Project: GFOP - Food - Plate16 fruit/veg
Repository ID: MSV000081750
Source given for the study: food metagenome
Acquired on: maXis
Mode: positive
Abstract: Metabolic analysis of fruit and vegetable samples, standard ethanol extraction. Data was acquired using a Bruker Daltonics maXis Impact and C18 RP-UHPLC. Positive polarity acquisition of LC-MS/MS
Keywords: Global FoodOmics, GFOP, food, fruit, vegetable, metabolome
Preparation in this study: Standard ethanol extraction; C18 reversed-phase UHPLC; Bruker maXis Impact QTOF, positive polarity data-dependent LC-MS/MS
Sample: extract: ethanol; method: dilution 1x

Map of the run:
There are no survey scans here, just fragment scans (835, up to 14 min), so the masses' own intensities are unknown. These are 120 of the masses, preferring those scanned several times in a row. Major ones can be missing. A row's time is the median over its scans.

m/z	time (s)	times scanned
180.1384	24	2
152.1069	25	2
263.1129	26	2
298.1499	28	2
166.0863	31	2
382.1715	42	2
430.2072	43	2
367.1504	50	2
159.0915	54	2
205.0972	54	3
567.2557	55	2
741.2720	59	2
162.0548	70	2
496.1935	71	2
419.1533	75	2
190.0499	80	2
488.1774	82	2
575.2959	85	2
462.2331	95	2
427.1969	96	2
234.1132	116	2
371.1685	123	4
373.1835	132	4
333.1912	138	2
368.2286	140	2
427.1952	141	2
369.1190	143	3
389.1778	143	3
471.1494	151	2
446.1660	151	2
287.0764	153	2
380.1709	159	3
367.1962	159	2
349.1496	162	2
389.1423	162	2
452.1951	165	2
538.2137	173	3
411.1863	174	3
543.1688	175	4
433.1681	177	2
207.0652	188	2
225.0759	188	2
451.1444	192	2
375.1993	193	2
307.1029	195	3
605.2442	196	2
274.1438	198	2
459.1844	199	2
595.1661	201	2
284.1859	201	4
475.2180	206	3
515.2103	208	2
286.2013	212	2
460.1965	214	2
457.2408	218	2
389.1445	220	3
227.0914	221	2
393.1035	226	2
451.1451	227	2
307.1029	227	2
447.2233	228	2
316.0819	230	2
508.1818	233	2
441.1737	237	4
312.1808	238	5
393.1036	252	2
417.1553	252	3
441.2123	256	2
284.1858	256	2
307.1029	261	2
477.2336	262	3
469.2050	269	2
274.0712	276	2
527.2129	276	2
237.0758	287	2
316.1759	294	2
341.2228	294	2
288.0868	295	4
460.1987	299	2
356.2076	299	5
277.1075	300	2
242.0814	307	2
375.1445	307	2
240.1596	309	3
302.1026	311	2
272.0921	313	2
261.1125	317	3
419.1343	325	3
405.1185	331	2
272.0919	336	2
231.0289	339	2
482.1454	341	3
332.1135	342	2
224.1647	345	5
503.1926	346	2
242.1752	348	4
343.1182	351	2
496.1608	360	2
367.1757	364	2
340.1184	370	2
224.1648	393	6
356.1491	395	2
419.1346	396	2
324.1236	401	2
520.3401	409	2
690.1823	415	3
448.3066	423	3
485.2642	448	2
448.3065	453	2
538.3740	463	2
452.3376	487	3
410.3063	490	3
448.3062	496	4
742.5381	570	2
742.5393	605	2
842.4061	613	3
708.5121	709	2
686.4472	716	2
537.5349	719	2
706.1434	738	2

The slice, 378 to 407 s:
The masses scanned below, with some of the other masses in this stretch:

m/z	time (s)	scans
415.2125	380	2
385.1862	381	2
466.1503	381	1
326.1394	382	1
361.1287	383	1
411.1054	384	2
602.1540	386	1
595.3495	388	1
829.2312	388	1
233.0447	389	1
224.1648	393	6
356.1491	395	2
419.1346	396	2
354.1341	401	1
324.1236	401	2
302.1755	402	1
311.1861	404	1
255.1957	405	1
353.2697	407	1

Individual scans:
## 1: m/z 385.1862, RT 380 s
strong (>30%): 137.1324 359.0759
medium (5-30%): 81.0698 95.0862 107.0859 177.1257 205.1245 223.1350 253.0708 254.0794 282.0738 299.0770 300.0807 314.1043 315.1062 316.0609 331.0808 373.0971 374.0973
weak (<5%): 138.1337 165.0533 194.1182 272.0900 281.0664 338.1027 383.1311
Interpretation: Ion formula probably C19H29O8+. Some main peaks are unassigned, so the spectrum may be mixed.

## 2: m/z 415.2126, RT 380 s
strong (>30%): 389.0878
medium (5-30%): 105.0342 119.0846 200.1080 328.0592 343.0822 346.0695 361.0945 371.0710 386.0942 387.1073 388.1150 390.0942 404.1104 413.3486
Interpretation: Ion formula probably C24H31O6+. A better scan would help confirm this. Some main peaks are unassigned, so the spectrum may be mixed.

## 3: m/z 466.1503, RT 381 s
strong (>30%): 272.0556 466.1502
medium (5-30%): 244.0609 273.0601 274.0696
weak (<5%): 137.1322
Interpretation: Tentative formulas, best first: C17H28N3O10S+ 0.08.

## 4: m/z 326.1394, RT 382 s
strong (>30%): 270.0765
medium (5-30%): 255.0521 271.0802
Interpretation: Likely formula C19H19NO4 ([M+H]+, ion C19H20NO4+).
Peak formulas, by exact mass:
- 255.0521 = C14H9NO4+•
- 270.0765 = C15H12NO4+ (C4H8 lost)
Structure candidates for C19H19NO4 [M+H]+, most likely first:
- 22% Junosine, CC(C)=CCc1c(O)cc2c(c1O)c(=O)c1cccc(O)c1n2C
- 10% Buxifoliadine C, COc1cc2[nH]c3c(O)cccc3c(=O)c2c(O)c1CC=C(C)C
- 6% Glycocitrine-I, CC(C)=CCc1c(O)cc(O)c2c(=O)c3cccc(O)c3n(C)c12
- 62% none of these

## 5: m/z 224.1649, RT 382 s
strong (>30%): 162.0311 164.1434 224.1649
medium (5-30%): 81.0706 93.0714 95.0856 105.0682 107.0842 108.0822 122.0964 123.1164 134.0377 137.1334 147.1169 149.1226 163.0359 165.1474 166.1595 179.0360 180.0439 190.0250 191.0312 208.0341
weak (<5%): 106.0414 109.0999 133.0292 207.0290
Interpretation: The ion is C13H22NO2+. A better scan would help confirm this.

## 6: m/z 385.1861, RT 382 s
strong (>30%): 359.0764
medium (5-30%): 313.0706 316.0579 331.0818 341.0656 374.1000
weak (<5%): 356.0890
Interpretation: Ion formula probably C19H29O8+. A better scan would help confirm this. Some main peaks are unassigned, so the spectrum may be mixed.

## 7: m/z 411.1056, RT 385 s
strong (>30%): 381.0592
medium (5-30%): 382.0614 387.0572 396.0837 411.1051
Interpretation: Likely 5-Demethylnobiletin, COc1ccc(-c2cc(=O)c3c(O)c(OC)c(OC)c(OC)c3o2)cc1OC or a close isomer (C20H20O8, [M+Na]+). Another ion of the same compound would help confirm this.
Peak formulas, by exact mass:
- 381.0592 = C18H14NaO8+ (C2H6 lost)
- 411.1051 = C20H20NaO8+ precursor

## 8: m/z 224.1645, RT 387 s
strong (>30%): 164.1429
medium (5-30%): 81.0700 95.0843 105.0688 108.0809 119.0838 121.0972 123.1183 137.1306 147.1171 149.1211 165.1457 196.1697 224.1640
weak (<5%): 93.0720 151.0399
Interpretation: Likely formula C13H21NO2 ([M+H]+, ion C13H22NO2+). A better scan would help confirm this.
Peak formulas, by exact mass:
- 81.0700 = C6H9+ (C7H13NO2 lost)
- 105.0688 = C8H9+ (C5H13NO2 lost)
- 108.0809 = C7H10N+ (C6H12O2 lost)
- 147.1171 = C11H15+ (C2H7NO2 lost)
- 164.1429 = C11H18N+ (C2H4O2 lost)
- 196.1697 = C12H22NO+ (CO lost)
- 224.1640 = C13H22NO2+ precursor

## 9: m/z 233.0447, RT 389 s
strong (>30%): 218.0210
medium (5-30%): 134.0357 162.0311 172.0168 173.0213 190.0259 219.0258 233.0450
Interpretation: Ion formula probably C12H9O5+. Another ion of the same compound would help confirm this.
Peak formulas, by exact mass:
- 162.0311 = C9H6O3+•
- 190.0259 = C10H6O4+•
- 218.0210 = C11H6O5+•
- 233.0450 = C12H9O5+ precursor

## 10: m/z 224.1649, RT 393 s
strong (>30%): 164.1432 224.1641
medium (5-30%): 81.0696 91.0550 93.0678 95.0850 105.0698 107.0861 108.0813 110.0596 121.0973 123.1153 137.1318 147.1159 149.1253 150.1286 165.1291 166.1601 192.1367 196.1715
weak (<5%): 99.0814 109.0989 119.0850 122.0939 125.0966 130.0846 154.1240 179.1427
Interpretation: Likely formula C13H21NO2 ([M+H]+, ion C13H22NO2+).
Peak formulas, by exact mass:
- 81.0696 = C6H9+ (C7H13NO2 lost)
- 91.0550 = C7H7+ (C6H15NO2 lost)
- 95.0850 = C7H11+ (C6H11NO2 lost)
- 105.0698 = C8H9+ (C5H13NO2 lost)
- 107.0861 = C8H11+ (C5H11NO2 lost)
- 108.0813 = C7H10N+ (C6H12O2 lost)
- 110.0596 = C6H8NO+ (C7H14O lost)
- 119.0850 = C9H11+ (C4H11NO2 lost)
- 125.0966 = C8H13O+ (C5H9NO lost)
- 137.1318 = C10H17+ (C3H5NO2 lost)
- 147.1159 = C11H15+ (C2H7NO2 lost)
- 164.1432 = C11H18N+ (C2H4O2 lost)
- 179.1427 = C12H19O+ (CH3NO lost)
- 224.1641 = C13H22NO2+ precursor

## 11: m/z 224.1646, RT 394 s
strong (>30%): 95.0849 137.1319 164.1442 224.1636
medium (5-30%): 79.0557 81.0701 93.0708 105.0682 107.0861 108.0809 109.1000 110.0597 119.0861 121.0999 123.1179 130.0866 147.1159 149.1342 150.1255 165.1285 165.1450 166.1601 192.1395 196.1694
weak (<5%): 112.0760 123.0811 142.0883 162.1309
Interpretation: Ion formula probably C13H22NO2+. The call may need more than this one scan.
Peak formulas, by exact mass:
- 81.0701 = C6H9+ (C7H13NO2 lost)
- 93.0708 = C7H9+ (C6H13NO2 lost)
- 95.0849 = C7H11+ (C6H11NO2 lost)
- 107.0861 = C8H11+ (C5H11NO2 lost)
- 108.0809 = C7H10N+ (C6H12O2 lost)
- 110.0597 = C6H8NO+ (C7H14O lost)
- 112.0760 = C6H10NO+ (C7H12O lost)
- 119.0861 = C9H11+ (C4H11NO2 lost)
- 123.0811 = C8H11O+ (C5H11NO lost)
- 130.0866 = C6H12NO2+ (C7H10 lost)
- 137.1319 = C10H17+ (C3H5NO2 lost)
- 147.1159 = C11H15+ (C2H7NO2 lost)
- 164.1442 = C11H18N+ (C2H4O2 lost)
- 196.1694 = C12H22NO+ (CO lost)
- 224.1636 = C13H22NO2+ precursor

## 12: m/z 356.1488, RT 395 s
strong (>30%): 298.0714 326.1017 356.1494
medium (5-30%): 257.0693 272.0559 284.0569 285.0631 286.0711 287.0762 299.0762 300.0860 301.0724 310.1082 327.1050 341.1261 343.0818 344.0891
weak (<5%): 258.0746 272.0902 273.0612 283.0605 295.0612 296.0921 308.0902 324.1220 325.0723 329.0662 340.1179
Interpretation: Likely formula C20H21NO5 ([M+H]+, ion C20H22NO5+). Class: Quinolines and derivatives.
Peak formulas, by exact mass:
- 272.0559 = C14H10NO5+ (C6H12 lost)
- 283.0605 = C16H11O5+ (C4H11N lost)
- 285.0631 = C15H11NO5+•
- 286.0711 = C15H12NO5+ (C5H10 lost)
- 296.0921 = C17H14NO4+ (C3H8O lost)
- 298.0714 = C16H12NO5+ (C4H10 lost)
- 300.0860 = C16H14NO5+ (C4H8 lost)
- 310.1082 = C18H16NO4+ (C2H6O lost)
- 324.1220 = C19H18NO4+ (CH4O lost)
- 326.1017 = C18H16NO5+ (C2H6 lost)
- 340.1179 = C19H18NO5+ (CH4 lost)
- 341.1261 = C19H19NO5+•
- 356.1494 = C20H22NO5+ precursor

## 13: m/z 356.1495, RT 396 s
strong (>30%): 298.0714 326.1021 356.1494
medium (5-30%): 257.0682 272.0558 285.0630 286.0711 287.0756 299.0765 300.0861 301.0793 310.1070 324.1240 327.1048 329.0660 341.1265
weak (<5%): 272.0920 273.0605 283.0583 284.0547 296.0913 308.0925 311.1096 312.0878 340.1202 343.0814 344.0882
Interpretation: Likely formula C20H21NO5 ([M+H]+, ion C20H22NO5+). Class: Quinolines and derivatives.
Peak formulas, by exact mass:
- 257.0682 = C14H11NO4+•
- 272.0558 = C14H10NO5+ (C6H12 lost)
- 272.0920 = C15H14NO4+ (C5H8O lost)
- 284.0547 = C15H10NO5+ (C5H12 lost)
- 285.0630 = C15H11NO5+•
- 286.0711 = C15H12NO5+ (C5H10 lost)
- 296.0913 = C17H14NO4+ (C3H8O lost)
- 298.0714 = C16H12NO5+ (C4H10 lost)
- 300.0861 = C16H14NO5+ (C4H8 lost)
- 308.0925 = C18H14NO4+
- 310.1070 = C18H16NO4+ (C2H6O lost)
- 324.1240 = C19H18NO4+ (CH4O lost)
- 326.1021 = C18H16NO5+ (C2H6 lost)
- 341.1265 = C19H19NO5+•
- 356.1494 = C20H22NO5+ precursor

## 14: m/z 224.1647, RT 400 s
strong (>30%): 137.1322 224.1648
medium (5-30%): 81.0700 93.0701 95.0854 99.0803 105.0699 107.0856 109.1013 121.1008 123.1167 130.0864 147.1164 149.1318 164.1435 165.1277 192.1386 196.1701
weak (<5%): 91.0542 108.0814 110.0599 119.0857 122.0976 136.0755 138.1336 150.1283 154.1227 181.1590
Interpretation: The ion is C13H22NO2+.
Peak formulas, by exact mass:
- 81.0700 = C6H9+ (C7H13NO2 lost)
- 91.0542 = C7H7+ (C6H15NO2 lost)
- 93.0701 = C7H9+ (C6H13NO2 lost)
- 95.0854 = C7H11+ (C6H11NO2 lost)
- 99.0803 = C6H11O+ (C7H11NO lost)
- 105.0699 = C8H9+ (C5H13NO2 lost)
- 107.0856 = C8H11+ (C5H11NO2 lost)
- 108.0814 = C7H10N+ (C6H12O2 lost)
- 109.1013 = C8H13+ (C5H9NO2 lost)
- 110.0599 = C6H8NO+ (C7H14O lost)
- 119.0857 = C9H11+ (C4H11NO2 lost)
- 121.1008 = C9H13+ (C4H9NO2 lost)
- 123.1167 = C9H15+ (C4H7NO2 lost)
- 130.0864 = C6H12NO2+ (C7H10 lost)
- 136.0755 = C8H10NO+ (C5H12O lost)
- 137.1322 = C10H17+ (C3H5NO2 lost)
- 147.1164 = C11H15+ (C2H7NO2 lost)
- 149.1318 = C11H17+ (C2H5NO2 lost)
- 150.1283 = C10H16N+ (C3H6O2 lost)
- 154.1227 = C9H16NO+ (C4H6O lost)
- 164.1435 = C11H18N+ (C2H4O2 lost)
- 165.1277 = C11H17O+ (C2H5NO lost)
- 181.1590 = C12H21O+ (HNCO lost)
- 192.1386 = C12H18NO+ (CH4O lost)
- 196.1701 = C12H22NO+ (CO lost)
- 224.1648 = C13H22NO2+ precursor

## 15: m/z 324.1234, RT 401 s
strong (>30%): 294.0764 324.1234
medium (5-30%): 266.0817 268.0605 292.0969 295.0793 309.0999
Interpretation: The ion is C19H18NO4+.
Peak formulas, by exact mass:
- 266.0817 = C16H12NO3+ (C3H6O lost)
- 268.0605 = C15H10NO4+ (C4H8 lost)
- 292.0969 = C18H14NO3+ (CH4O lost)
- 294.0764 = C17H12NO4+ (C2H6 lost)
- 309.0999 = C18H15NO4+•
- 324.1234 = C19H18NO4+ precursor

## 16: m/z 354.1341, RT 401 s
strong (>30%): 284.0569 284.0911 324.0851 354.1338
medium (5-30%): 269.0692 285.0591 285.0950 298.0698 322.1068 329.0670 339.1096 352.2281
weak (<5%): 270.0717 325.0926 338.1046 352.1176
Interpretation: The ion is C20H20NO5+.
Peak formulas, by exact mass:
- 284.0911 = C16H14NO4+ (C4H6O lost)
- 298.0698 = C16H12NO5+ (C4H8 lost)
- 322.1068 = C19H16NO4+ (CH4O lost)
- 324.0851 = C18H14NO5+ (C2H6 lost)
- 339.1096 = C19H17NO5+•
- 354.1338 = C20H20NO5+ precursor

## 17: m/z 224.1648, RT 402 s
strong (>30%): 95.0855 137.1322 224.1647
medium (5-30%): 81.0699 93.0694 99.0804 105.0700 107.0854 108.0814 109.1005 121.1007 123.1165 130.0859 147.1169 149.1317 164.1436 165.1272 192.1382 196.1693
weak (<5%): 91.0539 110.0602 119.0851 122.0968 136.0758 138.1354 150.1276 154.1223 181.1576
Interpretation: The ion is C13H22NO2+.
Peak formulas, by exact mass:
- 81.0699 = C6H9+ (C7H13NO2 lost)
- 91.0539 = C7H7+ (C6H15NO2 lost)
- 93.0694 = C7H9+ (C6H13NO2 lost)
- 95.0855 = C7H11+ (C6H11NO2 lost)
- 99.0804 = C6H11O+ (C7H11NO lost)
- 105.0700 = C8H9+ (C5H13NO2 lost)
- 107.0854 = C8H11+ (C5H11NO2 lost)
- 108.0814 = C7H10N+ (C6H12O2 lost)
- 109.1005 = C8H13+ (C5H9NO2 lost)
- 110.0602 = C6H8NO+ (C7H14O lost)
- 119.0851 = C9H11+ (C4H11NO2 lost)
- 121.1007 = C9H13+ (C4H9NO2 lost)
- 122.0968 = C8H12N+ (C5H10O2 lost)
- 123.1165 = C9H15+ (C4H7NO2 lost)
- 130.0859 = C6H12NO2+ (C7H10 lost)
- 136.0758 = C8H10NO+ (C5H12O lost)
- 137.1322 = C10H17+ (C3H5NO2 lost)
- 147.1169 = C11H15+ (C2H7NO2 lost)
- 149.1317 = C11H17+ (C2H5NO2 lost)
- 150.1276 = C10H16N+ (C3H6O2 lost)
- 154.1223 = C9H16NO+ (C4H6O lost)
- 164.1436 = C11H18N+ (C2H4O2 lost)
- 165.1272 = C11H17O+ (C2H5NO lost)
- 181.1576 = C12H21O+ (HNCO lost)
- 192.1382 = C12H18NO+ (CH4O lost)
- 196.1693 = C12H22NO+ (CO lost)
- 224.1647 = C13H22NO2+ precursor

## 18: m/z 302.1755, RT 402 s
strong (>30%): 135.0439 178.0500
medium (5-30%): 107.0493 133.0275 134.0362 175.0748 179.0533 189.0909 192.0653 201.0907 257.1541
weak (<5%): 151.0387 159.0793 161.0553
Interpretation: Likely formula C18H23NO3 ([M+H]+, ion C18H24NO3+). Class: Prenol lipids.
Peak formulas, by exact mass:
- 107.0493 = C7H7O+ (C11H17NO2 lost)
- 133.0275 = C8H5O2+ (C10H19NO lost)
- 134.0362 = C8H6O2+•
- 135.0439 = C8H7O2+ (C10H17NO lost)
- 151.0387 = C8H7O3+ (C10H17N lost)
- 175.0748 = C11H11O2+ (C7H13NO lost)
- 178.0500 = C9H8NO3+ (C9H16 lost)
- 189.0909 = C12H13O2+ (C6H11NO lost)
- 192.0653 = C10H10NO3+ (C8H14 lost)
- 201.0907 = C13H13O2+ (C5H11NO lost)
- 257.1541 = C17H21O2+ (CH3NO lost)

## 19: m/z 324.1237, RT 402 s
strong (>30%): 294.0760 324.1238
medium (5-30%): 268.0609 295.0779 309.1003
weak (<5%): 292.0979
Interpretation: The ion is C19H18NO4+. Class: Quinolines and derivatives.
Peak formulas, by exact mass:
- 268.0609 = C15H10NO4+ (C4H8 lost)
- 294.0760 = C17H12NO4+ (C2H6 lost)
- 309.1003 = C18H15NO4+•
- 324.1238 = C19H18NO4+ precursor

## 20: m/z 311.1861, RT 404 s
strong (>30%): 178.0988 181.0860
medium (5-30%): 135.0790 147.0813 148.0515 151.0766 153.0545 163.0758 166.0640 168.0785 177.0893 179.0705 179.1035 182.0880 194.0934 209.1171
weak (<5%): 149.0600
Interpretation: Likely formula C17H26O5 ([M+H]+, ion C17H27O5+).
Peak formulas, by exact mass:
- 149.0600 = C9H9O2+ (C8H18O3 lost)
- 153.0545 = C8H9O3+ (C9H18O2 lost)
- 163.0758 = C10H11O2+ (C7H16O3 lost)
- 178.0988 = C11H14O2+•
- 179.0705 = C10H11O3+ (C7H16O2 lost)
- 181.0860 = C10H13O3+ (C7H14O2 lost)
- 194.0934 = C11H14O3+•
- 209.1171 = C12H17O3+ (C5H10O2 lost)
Structure candidates for C17H26O5 [M+H]+, most likely first:
- 13% COc1cc(CCCOC(=O)CC(C)C)cc(OC)c1OC (in silico)
- 4% CCC(C)C(=O)OCCCc1cc(OC)c(OC)c(OC)c1 (in silico)
- 83% none of these

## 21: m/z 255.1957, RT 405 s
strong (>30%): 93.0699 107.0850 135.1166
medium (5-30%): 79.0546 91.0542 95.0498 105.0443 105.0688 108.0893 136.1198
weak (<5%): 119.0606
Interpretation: Likely formula C15H26O3 ([M+H]+, ion C15H27O3+).
Peak formulas, by exact mass:
- 79.0546 = C6H7+ (C9H20O3 lost)
- 91.0542 = C7H7+
- 93.0699 = C7H9+ (C8H18O3 lost)
- 95.0498 = C6H7O+ (C9H20O2 lost)
- 105.0688 = C8H9+
- 107.0850 = C8H11+ (C7H16O3 lost)
- 135.1166 = C10H15+ (C5H12O3 lost)

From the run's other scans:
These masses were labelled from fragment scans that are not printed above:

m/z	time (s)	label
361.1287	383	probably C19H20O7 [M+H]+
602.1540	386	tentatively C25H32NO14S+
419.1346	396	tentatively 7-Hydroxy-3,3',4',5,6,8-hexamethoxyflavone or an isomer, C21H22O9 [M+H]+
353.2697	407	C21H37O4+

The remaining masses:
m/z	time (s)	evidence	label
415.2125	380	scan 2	tentatively C24H31O6+ (the spectrum may be mixed)
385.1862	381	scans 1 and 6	tentatively C19H29O8+ (the spectrum may be mixed)
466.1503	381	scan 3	no label
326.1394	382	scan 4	probably C19H19NO4 [M+H]+
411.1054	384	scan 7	likely 5-Demethylnobiletin or an isomer, C20H20O8 [M+Na]+
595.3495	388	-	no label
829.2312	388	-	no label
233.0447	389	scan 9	tentatively C12H9O5+
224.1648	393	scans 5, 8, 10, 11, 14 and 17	probably C13H21NO2 [M+H]+
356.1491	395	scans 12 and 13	probably C20H21NO5 [M+H]+
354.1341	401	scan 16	C20H20NO5+
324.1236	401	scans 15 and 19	C19H18NO4+
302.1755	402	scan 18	probably C18H23NO3 [M+H]+
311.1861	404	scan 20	probably C17H26O5 [M+H]+
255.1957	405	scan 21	probably C15H26O3 [M+H]+